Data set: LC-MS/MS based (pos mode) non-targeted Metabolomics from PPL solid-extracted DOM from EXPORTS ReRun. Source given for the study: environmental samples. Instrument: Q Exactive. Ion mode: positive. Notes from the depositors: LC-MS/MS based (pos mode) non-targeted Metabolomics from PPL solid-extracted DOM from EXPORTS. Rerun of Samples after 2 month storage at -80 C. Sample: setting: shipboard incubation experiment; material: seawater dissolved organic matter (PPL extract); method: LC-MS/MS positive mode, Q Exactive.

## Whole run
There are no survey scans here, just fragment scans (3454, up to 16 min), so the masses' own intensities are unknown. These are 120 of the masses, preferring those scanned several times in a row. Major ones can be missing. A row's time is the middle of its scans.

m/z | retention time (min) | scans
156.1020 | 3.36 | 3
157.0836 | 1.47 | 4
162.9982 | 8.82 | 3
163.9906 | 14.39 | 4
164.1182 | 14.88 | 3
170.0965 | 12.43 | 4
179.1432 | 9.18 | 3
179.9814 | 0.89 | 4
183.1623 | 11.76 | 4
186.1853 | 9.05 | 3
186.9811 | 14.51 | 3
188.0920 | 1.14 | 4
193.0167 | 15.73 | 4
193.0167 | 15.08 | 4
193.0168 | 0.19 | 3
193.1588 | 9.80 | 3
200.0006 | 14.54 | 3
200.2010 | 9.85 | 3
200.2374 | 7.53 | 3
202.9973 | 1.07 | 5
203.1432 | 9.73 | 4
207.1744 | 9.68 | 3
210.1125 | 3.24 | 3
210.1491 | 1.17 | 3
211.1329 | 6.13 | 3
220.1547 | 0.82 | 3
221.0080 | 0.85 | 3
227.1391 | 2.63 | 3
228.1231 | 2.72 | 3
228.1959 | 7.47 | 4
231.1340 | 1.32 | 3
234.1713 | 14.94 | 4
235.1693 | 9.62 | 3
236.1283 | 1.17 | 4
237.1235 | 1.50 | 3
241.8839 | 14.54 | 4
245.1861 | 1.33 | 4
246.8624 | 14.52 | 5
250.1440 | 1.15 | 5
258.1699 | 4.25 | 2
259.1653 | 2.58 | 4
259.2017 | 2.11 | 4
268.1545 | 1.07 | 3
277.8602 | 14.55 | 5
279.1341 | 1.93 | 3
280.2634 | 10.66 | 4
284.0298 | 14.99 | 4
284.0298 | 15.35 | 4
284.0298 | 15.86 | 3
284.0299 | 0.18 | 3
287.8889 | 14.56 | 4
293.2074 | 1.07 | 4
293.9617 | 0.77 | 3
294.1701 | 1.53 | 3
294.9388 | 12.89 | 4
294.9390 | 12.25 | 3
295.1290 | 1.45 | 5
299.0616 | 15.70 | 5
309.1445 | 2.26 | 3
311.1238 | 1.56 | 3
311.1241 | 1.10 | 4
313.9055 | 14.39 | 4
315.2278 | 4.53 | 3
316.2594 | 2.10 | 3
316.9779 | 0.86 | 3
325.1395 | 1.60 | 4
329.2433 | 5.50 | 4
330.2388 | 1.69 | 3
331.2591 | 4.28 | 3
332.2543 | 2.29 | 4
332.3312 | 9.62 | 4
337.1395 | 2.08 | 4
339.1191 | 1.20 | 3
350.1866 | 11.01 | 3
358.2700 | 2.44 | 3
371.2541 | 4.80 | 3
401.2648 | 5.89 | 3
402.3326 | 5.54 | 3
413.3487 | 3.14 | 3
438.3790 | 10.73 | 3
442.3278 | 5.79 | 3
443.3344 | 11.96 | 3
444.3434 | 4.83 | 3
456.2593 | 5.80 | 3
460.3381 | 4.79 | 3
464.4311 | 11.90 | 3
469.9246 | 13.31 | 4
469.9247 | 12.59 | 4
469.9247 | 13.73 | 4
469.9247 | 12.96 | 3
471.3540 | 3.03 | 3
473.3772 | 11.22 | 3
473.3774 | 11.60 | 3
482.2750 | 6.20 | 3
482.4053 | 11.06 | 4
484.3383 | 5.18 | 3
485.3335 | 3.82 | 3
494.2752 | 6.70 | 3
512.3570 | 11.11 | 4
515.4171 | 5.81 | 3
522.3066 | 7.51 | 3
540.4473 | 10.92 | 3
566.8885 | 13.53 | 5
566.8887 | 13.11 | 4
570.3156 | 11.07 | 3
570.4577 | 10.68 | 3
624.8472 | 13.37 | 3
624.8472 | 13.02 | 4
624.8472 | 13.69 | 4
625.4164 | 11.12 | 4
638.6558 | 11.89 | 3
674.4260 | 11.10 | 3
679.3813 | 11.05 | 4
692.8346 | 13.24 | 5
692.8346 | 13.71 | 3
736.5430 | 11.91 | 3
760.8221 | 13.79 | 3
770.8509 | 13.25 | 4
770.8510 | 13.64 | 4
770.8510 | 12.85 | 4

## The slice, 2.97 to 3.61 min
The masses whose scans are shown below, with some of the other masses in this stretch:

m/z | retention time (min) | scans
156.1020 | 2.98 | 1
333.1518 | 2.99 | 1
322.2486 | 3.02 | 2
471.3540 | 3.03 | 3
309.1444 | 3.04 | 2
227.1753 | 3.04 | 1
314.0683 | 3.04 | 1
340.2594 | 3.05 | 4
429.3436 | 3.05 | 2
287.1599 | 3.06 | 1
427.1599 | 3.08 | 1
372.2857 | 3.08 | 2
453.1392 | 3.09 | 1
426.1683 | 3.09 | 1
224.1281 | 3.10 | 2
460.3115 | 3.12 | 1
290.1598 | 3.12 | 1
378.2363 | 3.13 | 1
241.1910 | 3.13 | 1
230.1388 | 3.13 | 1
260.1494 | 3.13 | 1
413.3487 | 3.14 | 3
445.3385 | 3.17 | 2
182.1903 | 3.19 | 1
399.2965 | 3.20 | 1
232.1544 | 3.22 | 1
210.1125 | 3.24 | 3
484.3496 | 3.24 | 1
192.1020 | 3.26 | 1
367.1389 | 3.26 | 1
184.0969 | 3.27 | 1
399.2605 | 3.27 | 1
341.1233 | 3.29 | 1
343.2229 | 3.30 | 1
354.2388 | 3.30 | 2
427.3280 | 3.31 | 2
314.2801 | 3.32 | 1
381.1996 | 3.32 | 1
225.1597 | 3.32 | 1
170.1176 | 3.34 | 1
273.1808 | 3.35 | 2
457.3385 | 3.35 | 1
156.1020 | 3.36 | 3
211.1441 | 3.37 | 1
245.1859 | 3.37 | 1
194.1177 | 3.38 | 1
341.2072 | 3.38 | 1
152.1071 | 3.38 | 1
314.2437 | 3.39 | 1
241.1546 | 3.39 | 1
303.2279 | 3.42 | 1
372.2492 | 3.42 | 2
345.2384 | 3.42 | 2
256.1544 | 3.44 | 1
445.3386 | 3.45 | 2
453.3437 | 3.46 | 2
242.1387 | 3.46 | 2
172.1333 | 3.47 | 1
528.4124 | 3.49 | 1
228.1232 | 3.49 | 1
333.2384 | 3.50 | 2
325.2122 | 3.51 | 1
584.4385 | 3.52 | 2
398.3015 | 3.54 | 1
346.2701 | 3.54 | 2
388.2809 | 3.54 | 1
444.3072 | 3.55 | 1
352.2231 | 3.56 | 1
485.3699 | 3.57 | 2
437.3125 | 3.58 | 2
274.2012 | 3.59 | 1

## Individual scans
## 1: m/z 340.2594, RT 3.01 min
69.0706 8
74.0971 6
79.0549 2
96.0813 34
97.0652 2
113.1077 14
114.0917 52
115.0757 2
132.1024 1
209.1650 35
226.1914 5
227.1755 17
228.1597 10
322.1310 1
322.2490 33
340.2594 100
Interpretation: Composition C18H34N3O3+; not identified further. Class: Lactams.
Annotated peaks:
  69.0706 C5H9+
  74.0971 C4H12N+
  79.0549 C6H7+
  96.0813 C6H10N+
  113.1077 C6H13N2+
  114.0917 C6H12NO+
  209.1650 C12H21N2O+ loss of C6H13NO2
  226.1914 C12H24N3O+ loss of C6H10O2
  227.1755 C12H23N2O2+ loss of C6H11NO
  228.1597 C12H22NO3+ loss of C6H12N2
  340.2594 C18H34N3O3+ (precursor)

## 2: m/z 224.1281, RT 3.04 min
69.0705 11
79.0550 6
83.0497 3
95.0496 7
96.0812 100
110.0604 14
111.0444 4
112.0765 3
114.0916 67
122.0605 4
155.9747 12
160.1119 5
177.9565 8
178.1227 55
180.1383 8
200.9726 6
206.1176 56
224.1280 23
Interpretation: Composition C12H18NO3+; not identified further.
Annotated peaks:
  69.0705 C5H9+ loss of C7H9NO3
  79.0550 C6H7+ loss of C6H11NO3
  95.0496 C6H7O+ loss of C6H11NO2
  96.0812 C6H10N+ loss of C6H8O3
  110.0604 C6H8NO+ loss of C6H10O2
  111.0444 C6H7O2+ loss of C6H11NO
  114.0916 C6H12NO+ loss of C6H6O2
  160.1119 C11H14N+ loss of CH2O2 + H2O
  178.1227 C11H16NO+ loss of CH2O2
  180.1383 C11H18NO+ loss of CO2
  206.1176 C12H16NO2+ loss of H2O
  224.1280 C12H18NO3+ (precursor)

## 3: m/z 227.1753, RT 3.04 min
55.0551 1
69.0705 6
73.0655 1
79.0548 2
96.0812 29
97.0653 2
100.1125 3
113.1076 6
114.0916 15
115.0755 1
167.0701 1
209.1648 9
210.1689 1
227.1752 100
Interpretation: Composition C12H23N2O2+; not identified further.
Annotated peaks:
  69.0705 C5H9+ loss of C7H14N2O2
  79.0548 C6H7+ loss of C6H16N2O2
  96.0812 C6H10N+ loss of C6H13NO2
  97.0653 C6H9O+ loss of C6H14N2O
  100.1125 C6H14N+ loss of C6H9NO2
  113.1076 C6H13N2+ loss of C6H10O2
  114.0916 C6H12NO+ loss of C6H11NO
  115.0755 C6H11O2+ loss of C6H12N2
  209.1648 C12H21N2O+ loss of H2O
  227.1752 C12H23N2O2+ (precursor)

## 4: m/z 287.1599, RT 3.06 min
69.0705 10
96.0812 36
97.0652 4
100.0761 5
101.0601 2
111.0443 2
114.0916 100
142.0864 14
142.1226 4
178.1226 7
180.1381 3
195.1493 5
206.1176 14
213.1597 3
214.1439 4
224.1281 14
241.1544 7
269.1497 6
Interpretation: Composition C13H23N2O5+; not identified further.
Annotated peaks:
  69.0705 C5H9+
  96.0812 C6H10N+ loss of C7H13NO5
  97.0652 C6H9O+ loss of C7H14N2O4
  100.0761 C5H10NO+ loss of C8H13NO4
  114.0916 C6H12NO+ loss of C7H11NO4
  142.0864 C7H12NO2+ loss of C6H11NO3
  142.1226 C8H16NO+ loss of C5H7NO4
  178.1226 C11H16NO+ loss of C2H7NO4
  195.1493 C11H19N2O+ loss of C2H4O4
  206.1176 C12H16NO2+
  214.1439 C11H20NO3+ loss of C2H3NO2
  224.1281 C12H18NO3+ loss of CH5NO2
  269.1497 C13H21N2O4+ loss of H2O

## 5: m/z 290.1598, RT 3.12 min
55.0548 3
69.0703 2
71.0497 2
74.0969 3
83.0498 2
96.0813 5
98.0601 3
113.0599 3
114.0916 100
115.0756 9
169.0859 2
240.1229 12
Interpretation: Ion C13H24NO6+, likely [M+H]+ of C13H23NO6; structure open.
Annotated peaks:
  96.0813 C6H10N+ loss of C7H14O6
  114.0916 C6H12NO+ loss of C7H12O5
  115.0756 C6H11O2+ loss of C7H13NO4
  240.1229 C12H18NO4+

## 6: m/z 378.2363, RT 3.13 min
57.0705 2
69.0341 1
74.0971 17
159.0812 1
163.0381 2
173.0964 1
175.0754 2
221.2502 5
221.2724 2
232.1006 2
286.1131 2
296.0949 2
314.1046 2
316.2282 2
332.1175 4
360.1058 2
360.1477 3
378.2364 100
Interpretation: Composition C18H33N3NaO4+; not identified further. Another ion of the same compound would help confirm this.

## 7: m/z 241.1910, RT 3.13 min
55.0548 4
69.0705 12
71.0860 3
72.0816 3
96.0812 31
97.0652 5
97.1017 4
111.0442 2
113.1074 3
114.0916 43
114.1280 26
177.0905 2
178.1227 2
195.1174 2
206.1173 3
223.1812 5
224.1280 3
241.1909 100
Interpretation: Best ion formula, uncertain: C13H25N2O2+.
Annotated peaks:
  55.0548 C4H7+ loss of C9H18N2O2
  69.0705 C5H9+ loss of C8H16N2O2
  71.0860 C5H11+ loss of C8H14N2O2
  72.0816 C4H10N+ loss of C9H15NO2
  96.0812 C6H10N+ loss of C7H15NO2
  97.0652 C6H9O+ loss of C7H16N2O
  97.1017 C7H13+ loss of C6H12N2O2
  111.0442 C6H7O2+ loss of C7H18N2
  113.1074 C6H13N2+ loss of C7H12O2
  114.0916 C6H12NO+ loss of C7H13NO
  114.1280 C7H16N+ loss of C6H9NO2
  178.1227 C11H16NO+
  223.1812 C13H23N2O+ loss of H2O
  241.1909 C13H25N2O2+ (precursor)

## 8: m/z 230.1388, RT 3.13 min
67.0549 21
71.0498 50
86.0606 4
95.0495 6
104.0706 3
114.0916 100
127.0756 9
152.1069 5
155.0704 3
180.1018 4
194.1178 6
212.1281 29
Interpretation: Ion C11H20NO4+, likely [M+H]+ of C11H19NO4; structure open.
Possible structures for C11H19NO4 [M+H]+ (probability):
  CC(=O)CCC(=O)NCCCCCC(=O)O (in silico) 0.12
  other 0.88
Annotated peaks:
  67.0549 C5H7+ loss of C6H13NO4
  71.0498 C4H7O+ loss of C7H13NO3
  95.0495 C6H7O+ loss of C5H13NO3
  114.0916 C6H12NO+ loss of C5H8O3
  127.0756 C7H11O2+ loss of C4H9NO2
  152.1069 C9H14NO+ loss of C2H6O3
  180.1018 C10H14NO2+
  194.1178 C11H16NO2+ loss of 2 H2O
  212.1281 C11H18NO3+ loss of H2O

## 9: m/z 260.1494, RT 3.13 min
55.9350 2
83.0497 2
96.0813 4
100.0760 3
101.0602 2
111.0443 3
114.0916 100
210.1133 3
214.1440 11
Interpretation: Ion C12H22NO5+, likely [M+H]+ of C12H21NO5; structure open.
Possible structures for C12H21NO5 [M+H]+ (probability):
  6-(5-carboxypentylamino)-6-oxohexanoic acid, O=C(O)CCCCCNC(=O)CCCCC(=O)O 0.46
  6-(6-aminohexanoyloxy)-6-oxohexanoic acid, NCCCCCC(=O)OC(=O)CCCCC(=O)O 0.07
  other 0.47
Annotated peaks:
  96.0813 C6H10N+ loss of C6H12O5
  114.0916 C6H12NO+ loss of C6H10O4
  214.1440 C11H20NO3+ loss of CH2O2

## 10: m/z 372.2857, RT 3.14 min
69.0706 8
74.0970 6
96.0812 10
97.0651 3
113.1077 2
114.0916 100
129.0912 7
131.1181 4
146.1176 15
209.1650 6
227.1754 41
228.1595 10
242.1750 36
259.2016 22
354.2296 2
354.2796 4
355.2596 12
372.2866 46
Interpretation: Ion C19H38N3O4+, likely [M+H]+ of C19H37N3O4; structure open.
Possible structures for C19H37N3O4 [M+H]+ (probability):
  COC(=O)CCCCCNC(=O)CCCCCNC(=O)CCCCCN (in silico) 0.17
  other 0.83
Annotated peaks:
  69.0706 C5H9+
  74.0970 C4H12N+
  96.0812 C6H10N+
  114.0916 C6H12NO+
  129.0912 C7H13O2+
  146.1176 C7H16NO2+
  209.1650 C12H21N2O+ loss of C7H17NO3
  227.1754 C12H23N2O2+ loss of C7H15NO2
  228.1595 C12H22NO3+ loss of C7H16N2O
  242.1750 C13H24NO3+ loss of C6H14N2O
  259.2016 C13H27N2O3+ loss of C6H11NO
  355.2596 C19H35N2O4+ loss of NH3
  372.2866 C19H38N3O4+ (precursor)

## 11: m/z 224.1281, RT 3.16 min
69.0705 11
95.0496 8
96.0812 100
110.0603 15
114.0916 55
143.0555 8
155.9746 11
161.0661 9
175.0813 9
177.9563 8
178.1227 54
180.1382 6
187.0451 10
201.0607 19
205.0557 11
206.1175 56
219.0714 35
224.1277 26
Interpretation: Composition C12H18NO3+; not identified further.
Annotated peaks:
  69.0705 C5H9+ loss of C7H9NO3
  95.0496 C6H7O+ loss of C6H11NO2
  96.0812 C6H10N+ loss of C6H8O3
  110.0603 C6H8NO+ loss of C6H10O2
  114.0916 C6H12NO+ loss of C6H6O2
  178.1227 C11H16NO+ loss of CH2O2
  180.1382 C11H18NO+ loss of CO2
  206.1175 C12H16NO2+ loss of H2O
  224.1277 C12H18NO3+ (precursor)

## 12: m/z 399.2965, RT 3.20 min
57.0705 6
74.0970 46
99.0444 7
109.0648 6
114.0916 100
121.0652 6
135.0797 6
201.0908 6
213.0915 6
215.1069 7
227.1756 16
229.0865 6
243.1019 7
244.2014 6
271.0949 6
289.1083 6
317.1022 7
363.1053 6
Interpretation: Ion C20H39N4O4+, likely [M+H]+ of C20H38N4O4; structure open. This scan alone may not settle the call.
Annotated peaks:
  57.0705 C4H9+
  74.0970 C4H12N+
  99.0444 C5H7O2+
  109.0648 C7H9O+
  114.0916 C6H12NO+
  121.0652 C8H9O+
  201.0908 C13H13O2+
  213.0915 C14H13O2+
  215.1069 C14H15O2+
  227.1756 C12H23N2O2+ loss of C8H16N2O2

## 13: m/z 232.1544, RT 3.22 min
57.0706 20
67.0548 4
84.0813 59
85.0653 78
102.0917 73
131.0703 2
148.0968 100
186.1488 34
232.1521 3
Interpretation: Composition C11H22NO4+; not identified further. Class: Carboxylic acids and derivatives.
Annotated peaks:
  57.0706 C4H9+ loss of C7H13NO4
  84.0813 C5H10N+ loss of C6H12O4
  85.0653 C5H9O+ loss of C6H13NO3
  102.0917 C5H12NO+ loss of C6H10O3
  148.0968 C6H14NO3+ loss of C5H8O
  186.1488 C10H20NO2+ loss of CH2O2

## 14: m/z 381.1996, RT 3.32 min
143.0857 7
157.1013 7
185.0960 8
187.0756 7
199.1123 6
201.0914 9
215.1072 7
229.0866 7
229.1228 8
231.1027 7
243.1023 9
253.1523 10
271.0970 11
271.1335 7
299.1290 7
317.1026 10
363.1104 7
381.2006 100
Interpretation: Ion C17H30N2NaO6+, likely [M+Na]+ of C17H30N2O6; structure open. Another ion of the same compound would help confirm this.
Annotated peaks:
  143.0857 C11H11+
  157.1013 C12H13+
  185.0960 C13H13O+
  187.0756 C12H11O2+
  199.1123 C14H15O+
  201.0914 C13H13O2+
  215.1072 C14H15O2+
  229.0866 C14H13O3+
  229.1228 C15H17O2+
  231.1027 C14H15O3+
  243.1023 C15H15O3+
  253.1523 C11H22N2NaO3+ loss of C6H8O3
  381.2006 C17H30N2NaO6+ (precursor)

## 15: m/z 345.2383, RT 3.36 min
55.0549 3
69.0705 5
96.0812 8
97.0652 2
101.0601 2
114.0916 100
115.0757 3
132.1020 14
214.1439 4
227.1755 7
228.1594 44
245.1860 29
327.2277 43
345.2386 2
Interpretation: Ion C17H33N2O5+, likely [M+H]+ of C17H32N2O5; structure open.
Annotated peaks:
  69.0705 C5H9+
  96.0812 C6H10N+
  114.0916 C6H12NO+
  132.1020 C6H14NO2+
  227.1755 C12H23N2O2+ loss of C5H10O3
  228.1594 C12H22NO3+ loss of C5H11NO2
  245.1860 C12H25N2O3+ loss of C5H8O2
  345.2386 C17H33N2O5+ (precursor)

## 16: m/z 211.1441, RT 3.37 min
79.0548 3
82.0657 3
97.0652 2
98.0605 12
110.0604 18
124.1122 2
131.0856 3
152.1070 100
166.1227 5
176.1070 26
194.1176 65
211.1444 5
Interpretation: Composition C11H19N2O2+; not identified further.
Annotated peaks:
  98.0605 C5H8NO+ loss of C6H11NO
  110.0604 C6H8NO+ loss of C5H11NO
  152.1070 C9H14NO+ loss of C2H5NO
  166.1227 C10H16NO+ loss of CH3NO
  176.1070 C11H14NO+ loss of H2O + NH3
  194.1176 C11H16NO2+ loss of NH3
  211.1444 C11H19N2O2+ (precursor)

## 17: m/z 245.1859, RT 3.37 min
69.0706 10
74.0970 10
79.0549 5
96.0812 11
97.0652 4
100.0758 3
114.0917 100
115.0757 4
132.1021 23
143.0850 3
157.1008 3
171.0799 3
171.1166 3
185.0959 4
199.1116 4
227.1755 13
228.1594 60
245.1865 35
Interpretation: Tentatively N-(6-aminohexanoyl)-6-aminohexanoic acid, NCCCCCC(=O)NCCCCCC(=O)O or a related isomer (C12H24N2O3, [M+H]+).
Possible structures for C12H24N2O3 [M+H]+ (probability):
  N-(6-aminohexanoyl)-6-aminohexanoic acid, NCCCCCC(=O)NCCCCCC(=O)O 0.42
  other 0.58
Annotated peaks:
  69.0706 C5H9+ loss of C7H16N2O3
  74.0970 C4H12N+ loss of C8H13NO3
  79.0549 C6H7+
  96.0812 C6H10N+ loss of C6H15NO3
  114.0917 C6H12NO+ loss of C6H13NO2
  115.0757 C6H11O2+ loss of C6H14N2O
  132.1021 C6H14NO2+ loss of C6H11NO
  227.1755 C12H23N2O2+ loss of H2O
  228.1594 C12H22NO3+ loss of NH3
  245.1865 C12H25N2O3+ (precursor)

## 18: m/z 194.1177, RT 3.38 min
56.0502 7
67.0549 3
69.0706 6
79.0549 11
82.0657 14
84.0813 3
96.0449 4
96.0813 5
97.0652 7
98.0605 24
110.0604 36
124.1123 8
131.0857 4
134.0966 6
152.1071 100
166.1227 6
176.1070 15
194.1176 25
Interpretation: Composition C11H16NO2+; not identified further.
Annotated peaks:
  56.0502 C3H6N+ loss of C8H10O2
  69.0706 C5H9+ loss of C6H7NO2
  79.0549 C6H7+ loss of C5H9NO2
  82.0657 C5H8N+ loss of C6H8O2
  96.0449 C5H6NO+ loss of C6H10O
  96.0813 C6H10N+ loss of C5H6O2
  97.0652 C6H9O+ loss of C5H7NO
  98.0605 C5H8NO+ loss of C6H8O
  110.0604 C6H8NO+ loss of C5H8O
  124.1123 C8H14N+ loss of C3H2O2
  134.0966 C9H12N+ loss of C2H4O2
  152.1071 C9H14NO+ loss of C2H2O
  166.1227 C10H16NO+ loss of CO
  176.1070 C11H14NO+ loss of H2O
  194.1176 C11H16NO2+ (precursor)

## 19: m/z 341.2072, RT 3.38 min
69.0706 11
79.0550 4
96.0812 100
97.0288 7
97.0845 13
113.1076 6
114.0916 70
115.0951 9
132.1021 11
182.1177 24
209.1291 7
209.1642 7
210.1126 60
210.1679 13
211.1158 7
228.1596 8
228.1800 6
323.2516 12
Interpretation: Ion C17H29N2O5+, likely [M+H]+ of C17H28N2O5; structure open.
Possible structures for C17H28N2O5 [M+H]+ (probability):
  CC(=O)C=CC(=O)NCCCCCC(=O)NCCCCCC(=O)O (in silico) 0.17
  other 0.83
Annotated peaks:
  69.0706 C5H9+
  79.0550 C6H7+
  96.0812 C6H10N+
  97.0288 C5H5O2+
  113.1076 C6H13N2+
  114.0916 C6H12NO+
  132.1021 C6H14NO2+
  182.1177 C10H16NO2+ loss of C7H13NO3
  209.1291 C11H17N2O2+ loss of C6H12O3
  210.1126 C11H16NO3+ loss of C6H13NO2
  228.1596 C12H22NO3+ loss of C5H7NO2

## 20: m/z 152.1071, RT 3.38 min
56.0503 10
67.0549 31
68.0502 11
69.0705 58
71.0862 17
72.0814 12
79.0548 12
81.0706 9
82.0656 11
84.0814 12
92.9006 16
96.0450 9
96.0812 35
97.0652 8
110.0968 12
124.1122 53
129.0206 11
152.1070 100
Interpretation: Composition C9H14NO+; not identified further.
Annotated peaks:
  56.0503 C3H6N+ loss of C6H8O
  67.0549 C5H7+ loss of C4H7NO
  68.0502 C4H6N+ loss of C5H8O
  69.0705 C5H9+ loss of C4H5NO
  71.0862 C5H11+ loss of C4H3NO
  72.0814 C4H10N+ loss of C5H4O
  79.0548 C6H7+ loss of C3H7NO
  81.0706 C6H9+ loss of C3H5NO
  82.0656 C5H8N+ loss of C4H6O
  84.0814 C5H10N+ loss of C4H4O
  96.0450 C5H6NO+ loss of C4H8
  96.0812 C6H10N+ loss of C3H4O
  97.0652 C6H9O+ loss of C3H5N
  110.0968 C7H12N+ loss of C2H2O
  124.1122 C8H14N+ loss of CO
  152.1070 C9H14NO+ (precursor)

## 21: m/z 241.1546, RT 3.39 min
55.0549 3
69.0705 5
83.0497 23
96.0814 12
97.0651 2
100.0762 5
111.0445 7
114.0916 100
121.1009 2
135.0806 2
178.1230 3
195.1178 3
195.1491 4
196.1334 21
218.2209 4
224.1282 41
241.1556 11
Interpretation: Composition C12H21N2O3+; not identified further.
Possible structures for C12H20N2O3 [M+H]+ (probability):
  O=C1CCCCC(=O)NC(=O)CCCCCN1 (in silico) 0.13
  other 0.87
Annotated peaks:
  69.0705 C5H9+ loss of C7H12N2O3
  83.0497 C5H7O+ loss of C7H14N2O2
  96.0814 C6H10N+ loss of C6H11NO3
  100.0762 C5H10NO+ loss of C7H11NO2
  111.0445 C6H7O2+ loss of C6H14N2O
  114.0916 C6H12NO+ loss of C6H9NO2
  196.1334 C11H18NO2+ loss of CH3NO
  224.1282 C12H18NO3+ loss of NH3
  241.1556 C12H21N2O3+ (precursor)

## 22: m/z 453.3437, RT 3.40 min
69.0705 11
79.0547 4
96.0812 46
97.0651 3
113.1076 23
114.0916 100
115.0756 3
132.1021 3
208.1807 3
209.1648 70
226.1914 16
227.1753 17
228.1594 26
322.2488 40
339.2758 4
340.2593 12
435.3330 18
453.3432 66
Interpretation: Composition C24H45N4O4+; not identified further.
Annotated peaks:
  69.0705 C5H9+
  96.0812 C6H10N+
  113.1076 C6H13N2+
  114.0916 C6H12NO+
  209.1648 C12H21N2O+
  226.1914 C12H24N3O+
  227.1753 C12H23N2O2+
  228.1594 C12H22NO3+
  453.3432 C24H45N4O4+ (precursor)

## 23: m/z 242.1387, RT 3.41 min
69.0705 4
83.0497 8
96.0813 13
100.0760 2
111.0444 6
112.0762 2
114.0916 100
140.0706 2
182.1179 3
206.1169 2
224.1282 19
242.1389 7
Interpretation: Composition C12H20NO4+; not identified further.
Annotated peaks:
  83.0497 C5H7O+ loss of C7H13NO3
  96.0813 C6H10N+ loss of C6H10O4
  111.0444 C6H7O2+ loss of C6H13NO2
  114.0916 C6H12NO+ loss of C6H8O3
  224.1282 C12H18NO3+ loss of H2O
  242.1389 C12H20NO4+ (precursor)

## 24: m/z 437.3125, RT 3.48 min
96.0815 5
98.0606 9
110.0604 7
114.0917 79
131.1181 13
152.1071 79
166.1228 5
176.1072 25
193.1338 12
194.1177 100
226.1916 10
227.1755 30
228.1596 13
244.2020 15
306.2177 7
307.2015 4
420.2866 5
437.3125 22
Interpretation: Best ion formula, uncertain: C23H41N4O4+.
Annotated peaks:
  96.0815 C6H10N+
  98.0606 C5H8NO+
  110.0604 C6H8NO+
  114.0917 C6H12NO+
  131.1181 C6H15N2O+
  152.1071 C9H14NO+
  166.1228 C10H16NO+
  176.1072 C11H14NO+
  193.1338 C11H17N2O+
  194.1177 C11H16NO2+
  226.1916 C12H24N3O+
  227.1755 C12H23N2O2+
  228.1596 C12H22NO3+
  244.2020 C12H26N3O2+ loss of C11H15NO2
  306.2177 C17H28N3O2+ loss of C6H13NO2
  420.2866 C23H38N3O4+ loss of NH3
  437.3125 C23H41N4O4+ (precursor)

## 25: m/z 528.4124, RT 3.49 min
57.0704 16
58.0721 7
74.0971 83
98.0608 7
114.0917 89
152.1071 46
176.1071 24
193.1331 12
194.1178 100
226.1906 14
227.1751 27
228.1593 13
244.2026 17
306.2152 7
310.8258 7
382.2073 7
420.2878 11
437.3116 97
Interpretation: Low-mass fragments fit 152.1071 C9H14NO+, 114.0917 C6H12NO+, 98.0608 C5H8NO+, 74.0971 C4H12N+, 57.0704 C4H9+. No formula scored well. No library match.

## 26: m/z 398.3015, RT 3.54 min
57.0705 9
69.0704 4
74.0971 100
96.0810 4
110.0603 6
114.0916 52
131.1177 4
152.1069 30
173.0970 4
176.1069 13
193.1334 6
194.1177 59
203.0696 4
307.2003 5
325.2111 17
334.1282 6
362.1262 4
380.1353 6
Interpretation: Best ion formula, uncertain: C21H40N3O4+.
Annotated peaks:
  57.0705 C4H9+
  74.0971 C4H12N+
  110.0603 C6H8NO+
  114.0916 C6H12NO+
  152.1069 C9H14NO+
  176.1069 C11H14NO+
  193.1334 C11H17N2O+
  194.1177 C11H16NO2+

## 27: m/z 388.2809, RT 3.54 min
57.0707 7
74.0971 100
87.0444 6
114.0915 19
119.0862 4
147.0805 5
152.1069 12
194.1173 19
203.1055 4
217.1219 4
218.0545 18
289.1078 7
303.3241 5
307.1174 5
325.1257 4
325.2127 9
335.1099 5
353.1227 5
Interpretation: Low-mass fragments fit 114.0915 C6H12NO+, 87.0444 C4H7O2+, 74.0971 C4H12N+. Candidate ion formulas, none certain: C19H38N3O5+ 0.13. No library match.

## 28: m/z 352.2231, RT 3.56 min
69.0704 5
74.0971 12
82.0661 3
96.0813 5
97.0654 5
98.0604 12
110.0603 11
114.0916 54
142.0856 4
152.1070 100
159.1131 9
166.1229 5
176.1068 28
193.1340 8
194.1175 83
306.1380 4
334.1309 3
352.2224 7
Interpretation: Best ion formula, uncertain: C18H30N3O4+.
Annotated peaks:
  69.0704 C5H9+
  74.0971 C4H12N+
  96.0813 C6H10N+
  97.0654 C6H9O+
  98.0604 C5H8NO+
  110.0603 C6H8NO+
  114.0916 C6H12NO+
  152.1070 C9H14NO+
  159.1131 C7H15N2O2+ loss of C11H15NO2
  166.1229 C10H16NO+ loss of C8H14N2O3
  176.1068 C11H14NO+ loss of C7H16N2O3
  193.1340 C11H17N2O+ loss of C7H13NO3
  194.1175 C11H16NO2+ loss of C7H14N2O2
  352.2224 C18H30N3O4+ (precursor)

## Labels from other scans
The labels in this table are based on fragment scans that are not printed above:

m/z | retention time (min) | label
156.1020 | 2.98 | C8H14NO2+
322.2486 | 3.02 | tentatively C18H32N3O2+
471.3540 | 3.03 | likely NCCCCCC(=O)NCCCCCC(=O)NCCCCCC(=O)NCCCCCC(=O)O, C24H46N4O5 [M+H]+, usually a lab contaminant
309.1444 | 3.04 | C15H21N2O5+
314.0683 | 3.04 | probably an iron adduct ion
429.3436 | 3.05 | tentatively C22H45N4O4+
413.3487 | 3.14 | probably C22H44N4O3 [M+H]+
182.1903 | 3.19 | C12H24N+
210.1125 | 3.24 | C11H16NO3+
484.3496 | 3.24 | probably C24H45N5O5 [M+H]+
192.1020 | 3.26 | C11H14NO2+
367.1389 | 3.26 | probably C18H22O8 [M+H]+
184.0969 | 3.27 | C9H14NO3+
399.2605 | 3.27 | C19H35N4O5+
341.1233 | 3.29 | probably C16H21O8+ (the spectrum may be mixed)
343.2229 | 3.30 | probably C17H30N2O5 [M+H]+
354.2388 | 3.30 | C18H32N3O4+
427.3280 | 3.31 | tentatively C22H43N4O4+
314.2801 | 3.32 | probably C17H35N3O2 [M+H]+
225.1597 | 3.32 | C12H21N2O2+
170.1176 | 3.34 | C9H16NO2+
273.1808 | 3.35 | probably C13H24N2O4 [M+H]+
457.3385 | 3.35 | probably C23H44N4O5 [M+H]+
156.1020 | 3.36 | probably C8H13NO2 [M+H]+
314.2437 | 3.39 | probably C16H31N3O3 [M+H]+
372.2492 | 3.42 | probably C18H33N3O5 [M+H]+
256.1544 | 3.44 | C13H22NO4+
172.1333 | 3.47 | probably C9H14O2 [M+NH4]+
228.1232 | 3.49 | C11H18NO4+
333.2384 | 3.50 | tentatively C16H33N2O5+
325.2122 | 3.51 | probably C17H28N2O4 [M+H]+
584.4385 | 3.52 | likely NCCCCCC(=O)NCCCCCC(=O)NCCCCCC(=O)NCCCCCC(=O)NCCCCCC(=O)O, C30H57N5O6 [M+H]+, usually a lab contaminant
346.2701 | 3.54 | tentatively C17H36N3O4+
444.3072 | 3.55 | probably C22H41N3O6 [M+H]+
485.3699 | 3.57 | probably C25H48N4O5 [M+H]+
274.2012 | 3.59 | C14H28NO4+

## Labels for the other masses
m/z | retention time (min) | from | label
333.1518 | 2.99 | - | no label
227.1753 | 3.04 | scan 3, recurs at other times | C12H23N2O2+ (perhaps background, or a peak's tail)
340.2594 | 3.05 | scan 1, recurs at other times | C18H34N3O3+ (perhaps background, or a peak's tail)
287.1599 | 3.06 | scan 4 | C13H23N2O5+
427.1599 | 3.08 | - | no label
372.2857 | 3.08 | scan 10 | probably C19H37N3O4 [M+H]+
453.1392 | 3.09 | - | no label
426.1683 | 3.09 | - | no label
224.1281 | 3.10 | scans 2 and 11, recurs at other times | C12H18NO3+ (perhaps background, or a peak's tail)
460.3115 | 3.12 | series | probably a PEG-type polymer or detergent, in a series 44.026 Da apart in neutral mass
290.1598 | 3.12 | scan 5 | probably C13H23NO6 [M+H]+
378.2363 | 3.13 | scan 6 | probably C18H33N3NaO4+
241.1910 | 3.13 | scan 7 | tentatively C13H25N2O2+
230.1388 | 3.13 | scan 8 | probably C11H19NO4 [M+H]+
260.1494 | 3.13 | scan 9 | probably C12H21NO5 [M+H]+
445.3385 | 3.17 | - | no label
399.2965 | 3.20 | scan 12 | probably C20H38N4O4 [M+H]+
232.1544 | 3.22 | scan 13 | C11H22NO4+
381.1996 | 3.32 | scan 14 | probably C17H30N2O6 [M+Na]+
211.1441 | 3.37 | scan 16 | C11H19N2O2+
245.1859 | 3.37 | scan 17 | tentatively N-(6-aminohexanoyl)-6-aminohexanoic acid or an isomer, C12H24N2O3 [M+H]+, usually a lab contaminant
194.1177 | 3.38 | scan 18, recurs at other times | C11H16NO2+ (perhaps background, or a peak's tail)
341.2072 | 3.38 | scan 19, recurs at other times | probably C17H28N2O5 [M+H]+ (perhaps background, or a peak's tail)
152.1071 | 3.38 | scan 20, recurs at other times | C9H14NO+ (perhaps background, or a peak's tail)
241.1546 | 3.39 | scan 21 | C12H21N2O3+
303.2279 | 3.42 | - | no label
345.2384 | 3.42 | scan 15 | probably C17H32N2O5 [M+H]+
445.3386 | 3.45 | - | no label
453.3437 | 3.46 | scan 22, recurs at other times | C24H45N4O4+ (perhaps background, or a peak's tail)
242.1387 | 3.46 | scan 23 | C12H20NO4+
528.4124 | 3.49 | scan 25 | no label
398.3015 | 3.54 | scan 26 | tentatively C21H40N3O4+
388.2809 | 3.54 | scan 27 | no label
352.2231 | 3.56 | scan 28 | tentatively C18H30N3O4+
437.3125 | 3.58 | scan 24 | tentatively C23H41N4O4+